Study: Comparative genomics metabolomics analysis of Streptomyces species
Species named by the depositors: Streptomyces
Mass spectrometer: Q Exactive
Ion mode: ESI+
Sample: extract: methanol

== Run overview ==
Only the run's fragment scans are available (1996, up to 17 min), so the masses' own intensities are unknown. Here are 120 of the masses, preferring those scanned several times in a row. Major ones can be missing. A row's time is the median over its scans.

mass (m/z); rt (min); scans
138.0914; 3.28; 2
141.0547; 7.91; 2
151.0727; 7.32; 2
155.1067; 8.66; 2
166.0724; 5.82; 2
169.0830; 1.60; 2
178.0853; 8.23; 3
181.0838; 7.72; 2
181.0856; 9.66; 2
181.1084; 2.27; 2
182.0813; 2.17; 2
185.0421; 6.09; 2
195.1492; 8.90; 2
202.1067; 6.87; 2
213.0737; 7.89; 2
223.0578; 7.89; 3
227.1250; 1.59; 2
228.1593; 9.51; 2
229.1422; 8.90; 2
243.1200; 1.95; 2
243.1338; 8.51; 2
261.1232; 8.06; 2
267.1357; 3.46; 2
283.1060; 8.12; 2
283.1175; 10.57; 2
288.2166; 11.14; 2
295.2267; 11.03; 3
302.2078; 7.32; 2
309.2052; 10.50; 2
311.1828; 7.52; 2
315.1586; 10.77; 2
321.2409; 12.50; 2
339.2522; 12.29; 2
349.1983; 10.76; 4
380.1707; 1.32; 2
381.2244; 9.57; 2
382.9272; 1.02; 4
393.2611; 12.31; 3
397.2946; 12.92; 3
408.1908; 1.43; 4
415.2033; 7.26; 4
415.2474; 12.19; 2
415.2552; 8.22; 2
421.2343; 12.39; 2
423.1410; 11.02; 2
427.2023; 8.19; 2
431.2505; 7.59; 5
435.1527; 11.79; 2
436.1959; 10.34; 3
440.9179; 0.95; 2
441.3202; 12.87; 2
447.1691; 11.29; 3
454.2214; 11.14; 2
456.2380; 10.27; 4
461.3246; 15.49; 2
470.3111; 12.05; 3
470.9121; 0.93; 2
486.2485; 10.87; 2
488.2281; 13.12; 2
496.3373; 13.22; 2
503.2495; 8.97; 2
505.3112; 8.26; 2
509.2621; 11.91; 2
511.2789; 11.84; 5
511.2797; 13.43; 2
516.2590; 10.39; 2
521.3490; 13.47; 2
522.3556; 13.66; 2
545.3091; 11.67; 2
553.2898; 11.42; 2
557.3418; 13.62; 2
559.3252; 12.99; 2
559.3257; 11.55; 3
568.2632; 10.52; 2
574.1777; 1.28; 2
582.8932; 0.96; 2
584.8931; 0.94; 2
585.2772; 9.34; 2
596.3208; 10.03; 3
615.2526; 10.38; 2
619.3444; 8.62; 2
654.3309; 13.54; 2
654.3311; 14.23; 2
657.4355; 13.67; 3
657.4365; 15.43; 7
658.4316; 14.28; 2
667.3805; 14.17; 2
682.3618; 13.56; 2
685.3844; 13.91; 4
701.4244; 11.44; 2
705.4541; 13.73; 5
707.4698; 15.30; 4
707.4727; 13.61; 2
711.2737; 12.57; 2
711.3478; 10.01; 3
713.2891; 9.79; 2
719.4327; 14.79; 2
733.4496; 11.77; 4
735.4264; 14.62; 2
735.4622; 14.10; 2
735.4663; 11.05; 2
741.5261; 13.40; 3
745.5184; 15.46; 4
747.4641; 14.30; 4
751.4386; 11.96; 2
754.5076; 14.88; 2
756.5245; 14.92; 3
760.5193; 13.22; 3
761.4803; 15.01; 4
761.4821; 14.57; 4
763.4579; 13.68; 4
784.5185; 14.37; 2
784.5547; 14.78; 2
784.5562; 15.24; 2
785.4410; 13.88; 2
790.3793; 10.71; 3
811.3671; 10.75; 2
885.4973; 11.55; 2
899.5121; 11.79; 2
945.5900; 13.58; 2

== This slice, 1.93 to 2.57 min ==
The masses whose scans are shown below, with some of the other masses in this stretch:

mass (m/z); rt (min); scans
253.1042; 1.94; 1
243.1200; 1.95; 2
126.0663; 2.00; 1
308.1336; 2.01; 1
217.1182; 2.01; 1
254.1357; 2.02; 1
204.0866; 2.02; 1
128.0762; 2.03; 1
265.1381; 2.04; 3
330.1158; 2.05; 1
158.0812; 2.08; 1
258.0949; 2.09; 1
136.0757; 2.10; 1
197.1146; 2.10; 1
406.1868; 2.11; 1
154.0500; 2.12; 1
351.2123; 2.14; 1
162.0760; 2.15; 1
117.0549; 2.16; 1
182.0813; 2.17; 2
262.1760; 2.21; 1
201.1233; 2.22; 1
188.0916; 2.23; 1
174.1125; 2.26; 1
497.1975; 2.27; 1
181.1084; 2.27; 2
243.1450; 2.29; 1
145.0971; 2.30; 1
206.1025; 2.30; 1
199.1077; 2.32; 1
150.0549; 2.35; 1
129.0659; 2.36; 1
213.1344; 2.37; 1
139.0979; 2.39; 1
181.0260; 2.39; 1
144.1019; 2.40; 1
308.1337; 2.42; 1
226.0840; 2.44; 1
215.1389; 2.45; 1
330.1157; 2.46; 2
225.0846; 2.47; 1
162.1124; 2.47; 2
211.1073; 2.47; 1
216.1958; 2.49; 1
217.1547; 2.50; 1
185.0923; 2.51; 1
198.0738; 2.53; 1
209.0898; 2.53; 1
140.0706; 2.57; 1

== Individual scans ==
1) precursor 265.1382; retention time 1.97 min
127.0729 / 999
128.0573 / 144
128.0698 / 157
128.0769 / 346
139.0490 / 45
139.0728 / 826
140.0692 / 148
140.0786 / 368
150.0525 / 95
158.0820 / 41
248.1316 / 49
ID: Tentatively Nc1nc(N)nc(NCNc2nc(N)nc(N)n2)n1 (C7H12N12, [M+H]+).
Possible structures for C7H12N12 [M+H]+ (probability):
Nc1nc(N)nc(NCNc2nc(N)nc(N)n2)n1: 0.62
not listed: 0.38

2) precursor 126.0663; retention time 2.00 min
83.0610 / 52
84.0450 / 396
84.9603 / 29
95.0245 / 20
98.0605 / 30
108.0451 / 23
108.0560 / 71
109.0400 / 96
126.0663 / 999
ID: C5H8N3O+; most likely C5H7N3O as [M+H]+. No structure assigned. Likely class: Diazines.
Peak formulas, by exact mass:
126.0663 C5H8N3O+ precursor
109.0400 C5H5N2O+
108.0560 C5H6N3+
95.0245 C4H3N2O+
84.0450 C4H6NO+
83.0610 C4H7N2+
Possible structures for C5H7N3O [M+H]+ (probability):
1-Methylcytosine, Cn1ccc(N)nc1=O: 0.17
3-Methylcytosine, Cn1c(N)ccnc1=O: 0.10
2-amino-1-methylpyrimidin-4-one, Cn1ccc(=O)nc1N: 0.10
2-amino-4-hydroxy-6-methylpyrimidine, Cc1cc(O)nc(N)n1: 0.07
not listed: 0.56

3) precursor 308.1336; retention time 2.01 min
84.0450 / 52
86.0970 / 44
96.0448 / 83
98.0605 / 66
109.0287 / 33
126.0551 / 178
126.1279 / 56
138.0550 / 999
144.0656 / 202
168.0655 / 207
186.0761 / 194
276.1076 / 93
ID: C12H22NO8+; most likely C12H21NO8 as [M+H]+. No structure assigned. Likely class: Organooxygen compounds.
Peak formulas, by exact mass:
276.1076 C11H18NO7+
186.0761 C8H12NO4+
168.0655 C8H10NO3+
144.0656 C6H10NO3+
138.0550 C7H8NO2+
126.1279 C8H16N+
126.0551 C6H8NO2+
98.0605 C5H8NO+
96.0448 C5H6NO+
86.0970 C5H12N+
84.0450 C4H6NO+
Possible structures for C12H21NO8 [M+H]+ (probability):
COC1OC(CO)C(O)C(OC(C)C(=O)O)C1NC(C)=O: 0.47
not listed: 0.53

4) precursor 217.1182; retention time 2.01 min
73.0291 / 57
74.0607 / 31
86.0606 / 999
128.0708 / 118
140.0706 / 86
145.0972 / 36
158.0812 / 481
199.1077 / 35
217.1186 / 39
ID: C9H17N2O4+; most likely C9H16N2O4 as [M+H]+. No structure assigned. Likely class: Carboxylic acids and derivatives.
Peak formulas, by exact mass:
217.1186 C9H17N2O4+ precursor
158.0812 C7H12NO3+
140.0706 C7H10NO2+
128.0708 C6H10NO2+
86.0606 C4H8NO+
73.0291 C3H5O2+

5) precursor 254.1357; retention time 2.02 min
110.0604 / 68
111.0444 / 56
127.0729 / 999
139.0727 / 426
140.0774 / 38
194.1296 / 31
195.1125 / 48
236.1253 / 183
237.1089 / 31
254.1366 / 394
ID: Mass differences fit H2O to 236.1253. Tentative formulas, best first: C11H21NNaO4+ 0.17. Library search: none.

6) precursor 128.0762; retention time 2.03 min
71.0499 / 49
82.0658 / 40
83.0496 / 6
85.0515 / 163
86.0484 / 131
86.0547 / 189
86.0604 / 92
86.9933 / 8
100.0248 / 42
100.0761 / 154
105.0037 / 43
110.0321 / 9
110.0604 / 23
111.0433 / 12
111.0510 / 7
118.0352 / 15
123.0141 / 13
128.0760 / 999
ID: No formula scored well. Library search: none.

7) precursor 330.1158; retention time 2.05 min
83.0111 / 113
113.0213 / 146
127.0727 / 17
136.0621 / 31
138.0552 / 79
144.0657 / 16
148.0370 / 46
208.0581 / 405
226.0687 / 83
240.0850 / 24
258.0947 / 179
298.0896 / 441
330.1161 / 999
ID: Elutes with scan 3, and together they fit one molecule, C12H21NO8, as [M+H]+ there and [M+Na]+ here. So this ion is probably C12H21NNaO8+.
Peak formulas, by exact mass:
330.1161 C12H21NNaO8+ precursor
298.0896 C11H17NNaO7+
258.0947 C9H17NNaO6+
240.0850 C9H15NNaO5+
226.0687 C8H13NNaO5+
208.0581 C8H11NNaO4+
148.0370 C6H7NNaO2+
138.0552 C7H8NO2+
113.0213 C3H6NaO3+
83.0111 C2H4NaO2+
Possible structures for C12H21NO8 [M+Na]+ (probability):
COC1OC(CO)C(O)C(OC(C)C(=O)O)C1NC(C)=O: 0.49
not listed: 0.51

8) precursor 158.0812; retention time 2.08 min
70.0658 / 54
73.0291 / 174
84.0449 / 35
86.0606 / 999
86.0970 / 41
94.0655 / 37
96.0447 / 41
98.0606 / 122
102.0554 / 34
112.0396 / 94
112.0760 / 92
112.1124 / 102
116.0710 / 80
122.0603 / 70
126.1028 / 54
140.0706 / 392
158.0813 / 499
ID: Composition C7H12NO3+; not identified further. May be an in-source fragment.
Peak formulas, by exact mass:
158.0813 C7H12NO3+ precursor
140.0706 C7H10NO2+
122.0603 C7H8NO+
116.0710 C5H10NO2+
112.0760 C6H10NO+
112.0396 C5H6NO2+
98.0606 C5H8NO+
96.0447 C5H6NO+
86.0970 C5H12N+
86.0606 C4H8NO+
73.0291 C3H5O2+
70.0658 C4H8N+

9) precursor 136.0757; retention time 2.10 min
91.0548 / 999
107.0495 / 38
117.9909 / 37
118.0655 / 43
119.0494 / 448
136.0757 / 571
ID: Composition C8H10NO+; not identified further. May be an in-source fragment.
Peak formulas, by exact mass:
136.0757 C8H10NO+ precursor
119.0494 C8H7O+
118.0655 C8H8N+
91.0548 C7H7+

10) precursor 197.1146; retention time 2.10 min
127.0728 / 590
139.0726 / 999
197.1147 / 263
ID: C7H13N6O+; most likely C7H12N6O as [M+H]+. No structure assigned.
Possible structures for C7H12N6O [M+H]+ (probability):
CC(=O)CCNc1nc(N)nc(N)n1 (in silico): 0.19
2-N-(prop-2-enoxymethyl)-1,3,5-triazine-2,4,6-triamine, C=CCOCNc1nc(N)nc(N)n1: 0.14
not listed: 0.67

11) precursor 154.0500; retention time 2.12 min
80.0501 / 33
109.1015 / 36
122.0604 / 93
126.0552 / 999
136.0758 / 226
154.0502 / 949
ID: C7H8NO3+; most likely C7H7NO3 as [M+H]+. No structure assigned. Likely class: Pyridines and derivatives.
Peak formulas, by exact mass:
154.0502 C7H8NO3+ precursor
126.0552 C6H8NO2+

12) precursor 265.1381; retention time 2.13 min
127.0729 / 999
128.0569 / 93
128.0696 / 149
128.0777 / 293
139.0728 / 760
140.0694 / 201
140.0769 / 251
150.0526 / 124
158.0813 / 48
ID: Tentatively Nc1nc(N)nc(NCNc2nc(N)nc(N)n2)n1 (C7H12N12, [M+H]+).
Possible structures for C7H12N12 [M+H]+ (probability):
Nc1nc(N)nc(NCNc2nc(N)nc(N)n2)n1: 0.62
not listed: 0.38

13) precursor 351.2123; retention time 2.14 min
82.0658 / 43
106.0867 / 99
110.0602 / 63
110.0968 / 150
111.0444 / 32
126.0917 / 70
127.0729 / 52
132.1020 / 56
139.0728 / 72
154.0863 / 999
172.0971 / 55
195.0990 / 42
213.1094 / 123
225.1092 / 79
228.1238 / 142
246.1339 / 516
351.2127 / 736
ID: Fragments with one fitting formula: 172.0971 C8H14NO3+, 132.1020 C6H14NO2+, 126.0917 C7H12NO+, 110.0968 C7H12N+, 110.0602 C6H8NO+, 106.0867 C4H12NO2+. Tentative formulas, best first: C15H31N2O7+ 0.45. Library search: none.

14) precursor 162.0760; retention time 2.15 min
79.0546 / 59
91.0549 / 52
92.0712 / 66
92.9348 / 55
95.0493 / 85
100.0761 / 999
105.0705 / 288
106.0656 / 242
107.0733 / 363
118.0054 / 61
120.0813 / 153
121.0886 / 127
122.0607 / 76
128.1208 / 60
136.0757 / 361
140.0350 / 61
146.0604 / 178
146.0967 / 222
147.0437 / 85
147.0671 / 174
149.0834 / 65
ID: C6H12NO4+; most likely C6H11NO4 as [M+H]+. No structure assigned. Some main peaks are unassigned, so the spectrum may be mixed.

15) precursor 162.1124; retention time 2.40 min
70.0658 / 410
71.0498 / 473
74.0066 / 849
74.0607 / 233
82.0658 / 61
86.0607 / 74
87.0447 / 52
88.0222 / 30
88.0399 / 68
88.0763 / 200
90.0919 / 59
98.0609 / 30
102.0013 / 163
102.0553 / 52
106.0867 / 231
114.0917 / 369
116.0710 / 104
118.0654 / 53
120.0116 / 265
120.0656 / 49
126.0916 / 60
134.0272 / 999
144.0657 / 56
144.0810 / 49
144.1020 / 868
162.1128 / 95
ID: Composition C7H16NO3+; not identified further.
Peak formulas, by exact mass:
162.1128 C7H16NO3+ precursor
144.1020 C7H14NO2+
126.0916 C7H12NO+
120.0656 C4H10NO3+
116.0710 C5H10NO2+
114.0917 C6H12NO+
106.0867 C4H12NO2+
102.0553 C4H8NO2+
90.0919 C4H12NO+
88.0763 C4H10NO+
88.0399 C3H6NO2+
87.0447 C4H7O2+
86.0607 C4H8NO+
82.0658 C5H8N+
74.0607 C3H8NO+
71.0498 C4H7O+
70.0658 C4H8N+

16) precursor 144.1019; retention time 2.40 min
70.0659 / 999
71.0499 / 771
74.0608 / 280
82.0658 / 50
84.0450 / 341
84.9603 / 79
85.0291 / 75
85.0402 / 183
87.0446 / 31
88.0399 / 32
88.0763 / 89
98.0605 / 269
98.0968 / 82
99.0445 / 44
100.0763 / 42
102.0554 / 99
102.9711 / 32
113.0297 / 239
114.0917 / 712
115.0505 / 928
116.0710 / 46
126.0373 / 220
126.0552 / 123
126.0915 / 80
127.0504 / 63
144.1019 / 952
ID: Composition C7H14NO2+; not identified further.
Peak formulas, by exact mass:
144.1019 C7H14NO2+ precursor
126.0915 C7H12NO+
116.0710 C5H10NO2+
114.0917 C6H12NO+
102.0554 C4H8NO2+
100.0763 C5H10NO+
99.0445 C5H7O2+
98.0968 C6H12N+
98.0605 C5H8NO+
88.0763 C4H10NO+
85.0291 C4H5O2+
84.0450 C4H6NO+
82.0658 C5H8N+
74.0608 C3H8NO+
71.0499 C4H7O+
70.0659 C4H8N+

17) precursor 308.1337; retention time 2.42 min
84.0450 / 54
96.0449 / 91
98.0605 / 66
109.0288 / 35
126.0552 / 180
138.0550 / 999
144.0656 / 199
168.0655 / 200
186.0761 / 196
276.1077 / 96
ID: C12H22NO8+; most likely C12H21NO8 as [M+H]+. No structure assigned. Likely class: Organooxygen compounds.
Peak formulas, by exact mass:
276.1077 C11H18NO7+
186.0761 C8H12NO4+
168.0655 C8H10NO3+
144.0656 C6H10NO3+
138.0550 C7H8NO2+
126.0552 C6H8NO2+
98.0605 C5H8NO+
96.0449 C5H6NO+
84.0450 C4H6NO+
Possible structures for C12H21NO8 [M+H]+ (probability):
COC1OC(CO)C(O)C(OC(C)C(=O)O)C1NC(C)=O: 0.47
not listed: 0.53

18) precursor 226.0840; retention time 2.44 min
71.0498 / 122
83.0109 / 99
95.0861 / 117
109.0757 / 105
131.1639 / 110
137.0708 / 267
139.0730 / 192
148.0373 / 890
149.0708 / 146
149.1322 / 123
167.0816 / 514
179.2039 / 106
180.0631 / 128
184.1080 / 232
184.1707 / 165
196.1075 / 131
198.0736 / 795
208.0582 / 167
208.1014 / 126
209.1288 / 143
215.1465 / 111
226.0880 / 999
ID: Mass differences fit C6H6 to 148.0373. Fragments with one fitting formula: 167.0816 C8H11N2O2+, 149.0708 C8H9N2O+, 137.0708 C7H9N2O+, 109.0757 C6H9N2+, 95.0861 C7H11+, 71.0498 C4H7O+. No formula scored well. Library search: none.

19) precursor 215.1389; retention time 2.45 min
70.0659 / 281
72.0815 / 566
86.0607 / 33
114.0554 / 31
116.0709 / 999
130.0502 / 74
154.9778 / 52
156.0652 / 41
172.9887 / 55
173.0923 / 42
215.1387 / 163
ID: C10H19N2O3+; most likely C10H18N2O3 as [M+H]+. No structure assigned. Likely class: Carboxylic acids and derivatives.
Peak formulas, by exact mass:
215.1387 C10H19N2O3+ precursor
173.0923 C7H13N2O3+
156.0652 C7H10NO3+
130.0502 C5H8NO3+
116.0709 C5H10NO2+
72.0815 C4H10N+
70.0659 C4H8N+

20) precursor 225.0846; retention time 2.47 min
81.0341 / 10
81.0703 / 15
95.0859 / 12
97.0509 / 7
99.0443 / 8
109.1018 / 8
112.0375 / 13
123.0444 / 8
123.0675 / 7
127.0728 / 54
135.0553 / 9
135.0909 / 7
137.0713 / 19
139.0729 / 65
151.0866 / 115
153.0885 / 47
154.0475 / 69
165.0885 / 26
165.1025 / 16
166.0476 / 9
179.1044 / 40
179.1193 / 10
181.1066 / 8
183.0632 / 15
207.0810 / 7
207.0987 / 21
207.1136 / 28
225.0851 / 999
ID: C8H14N2NaO4+; most likely C8H14N2O4 as [M+Na]+. No structure assigned. Likely class: Carboxylic acids and derivatives. This ion alone may not settle the call.
Peak formulas, by exact mass:
225.0851 C8H14N2NaO4+ precursor
183.0632 C7H12NaO4+
166.0476 C6H9NNaO3+
154.0475 C5H9NNaO3+
153.0885 C7H14NaO2+
151.0866 C8H11N2O+
139.0729 C6H12NaO2+
137.0713 C7H9N2O+
135.0553 C7H7N2O+
127.0728 C5H12NaO2+
123.0444 C7H7O2+
112.0375 C3H7NNaO2+
109.1018 C8H13+
99.0443 C5H7O2+
95.0859 C7H11+
81.0703 C6H9+
81.0341 C5H5O+

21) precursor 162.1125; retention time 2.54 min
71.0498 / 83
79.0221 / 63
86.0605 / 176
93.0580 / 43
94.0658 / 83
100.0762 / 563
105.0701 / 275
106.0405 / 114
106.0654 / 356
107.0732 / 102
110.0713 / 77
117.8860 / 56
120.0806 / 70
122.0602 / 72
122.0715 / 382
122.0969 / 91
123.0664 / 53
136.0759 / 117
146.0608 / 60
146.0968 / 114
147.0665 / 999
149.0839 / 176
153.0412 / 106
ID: Best ion formula, uncertain: C7H16NO3+. Some main peaks are unassigned, so the spectrum may be mixed.

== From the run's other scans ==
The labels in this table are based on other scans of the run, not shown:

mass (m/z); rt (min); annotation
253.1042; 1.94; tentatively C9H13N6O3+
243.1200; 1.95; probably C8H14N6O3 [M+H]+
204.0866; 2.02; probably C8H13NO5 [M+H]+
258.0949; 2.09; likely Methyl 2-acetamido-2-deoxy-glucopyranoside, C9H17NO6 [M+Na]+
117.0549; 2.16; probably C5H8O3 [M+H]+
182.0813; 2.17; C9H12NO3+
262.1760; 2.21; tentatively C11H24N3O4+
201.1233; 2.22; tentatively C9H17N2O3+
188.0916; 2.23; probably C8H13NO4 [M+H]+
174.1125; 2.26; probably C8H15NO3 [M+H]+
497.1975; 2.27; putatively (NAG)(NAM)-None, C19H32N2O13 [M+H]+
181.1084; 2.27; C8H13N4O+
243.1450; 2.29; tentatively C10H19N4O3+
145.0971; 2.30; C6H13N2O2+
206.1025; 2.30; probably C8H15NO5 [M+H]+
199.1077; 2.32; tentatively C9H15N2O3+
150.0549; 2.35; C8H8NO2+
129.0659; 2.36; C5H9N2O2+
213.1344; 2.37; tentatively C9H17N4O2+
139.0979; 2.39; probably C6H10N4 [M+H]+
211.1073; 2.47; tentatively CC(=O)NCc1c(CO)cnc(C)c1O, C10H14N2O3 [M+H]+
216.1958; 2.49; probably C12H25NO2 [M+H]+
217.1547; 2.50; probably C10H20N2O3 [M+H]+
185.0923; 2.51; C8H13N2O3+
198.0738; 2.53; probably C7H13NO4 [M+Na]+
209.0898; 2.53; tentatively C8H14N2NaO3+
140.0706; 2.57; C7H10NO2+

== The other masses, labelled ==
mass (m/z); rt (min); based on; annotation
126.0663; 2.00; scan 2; probably C5H7N3O [M+H]+
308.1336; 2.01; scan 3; probably C12H21NO8 [M+H]+
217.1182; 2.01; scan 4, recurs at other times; probably C9H16N2O4 [M+H]+ (perhaps background, or a peak's tail)
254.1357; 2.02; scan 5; no label
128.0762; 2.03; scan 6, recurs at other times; no label (perhaps background, or a peak's tail)
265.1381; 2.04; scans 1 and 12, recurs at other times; tentatively Nc1nc(N)nc(NCNc2nc(N)nc(N)n2)n1, C7H12N12 [M+H]+, usually a lab contaminant (perhaps background, or a peak's tail)
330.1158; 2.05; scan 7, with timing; probably [M+Na]+ of the molecule that gives 308.1336 (C12H21NO8)
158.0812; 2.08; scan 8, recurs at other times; C7H12NO3+ (perhaps background, or a peak's tail)
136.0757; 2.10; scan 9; C8H10NO+
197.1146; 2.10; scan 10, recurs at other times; probably C7H12N6O [M+H]+ (perhaps background, or a peak's tail)
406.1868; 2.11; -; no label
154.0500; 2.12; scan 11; probably C7H7NO3 [M+H]+
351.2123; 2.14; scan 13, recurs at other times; no label (perhaps background, or a peak's tail)
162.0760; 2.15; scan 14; probably C6H11NO4 [M+H]+ (the spectrum may be mixed)
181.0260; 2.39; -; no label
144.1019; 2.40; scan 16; C7H14NO2+
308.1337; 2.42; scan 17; probably C12H21NO8 [M+H]+
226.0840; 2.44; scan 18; no label
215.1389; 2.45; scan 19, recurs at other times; probably C10H18N2O3 [M+H]+ (perhaps background, or a peak's tail)
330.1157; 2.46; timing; probably [M+Na]+ of the molecule that gives 308.1337 (C12H21NO8)
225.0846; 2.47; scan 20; probably C8H14N2O4 [M+Na]+
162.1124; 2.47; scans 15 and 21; C7H16NO3+

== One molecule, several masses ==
- At 2.01 min, 2 masses probably come from one molecule, C12H21NO8: 308.1336 [M+H]+ and 330.1158 [M+Na]+.
- At 2.42 min, 2 masses probably come from one molecule, C12H21NO8: 308.1337 [M+H]+ and 330.1157 [M+Na]+.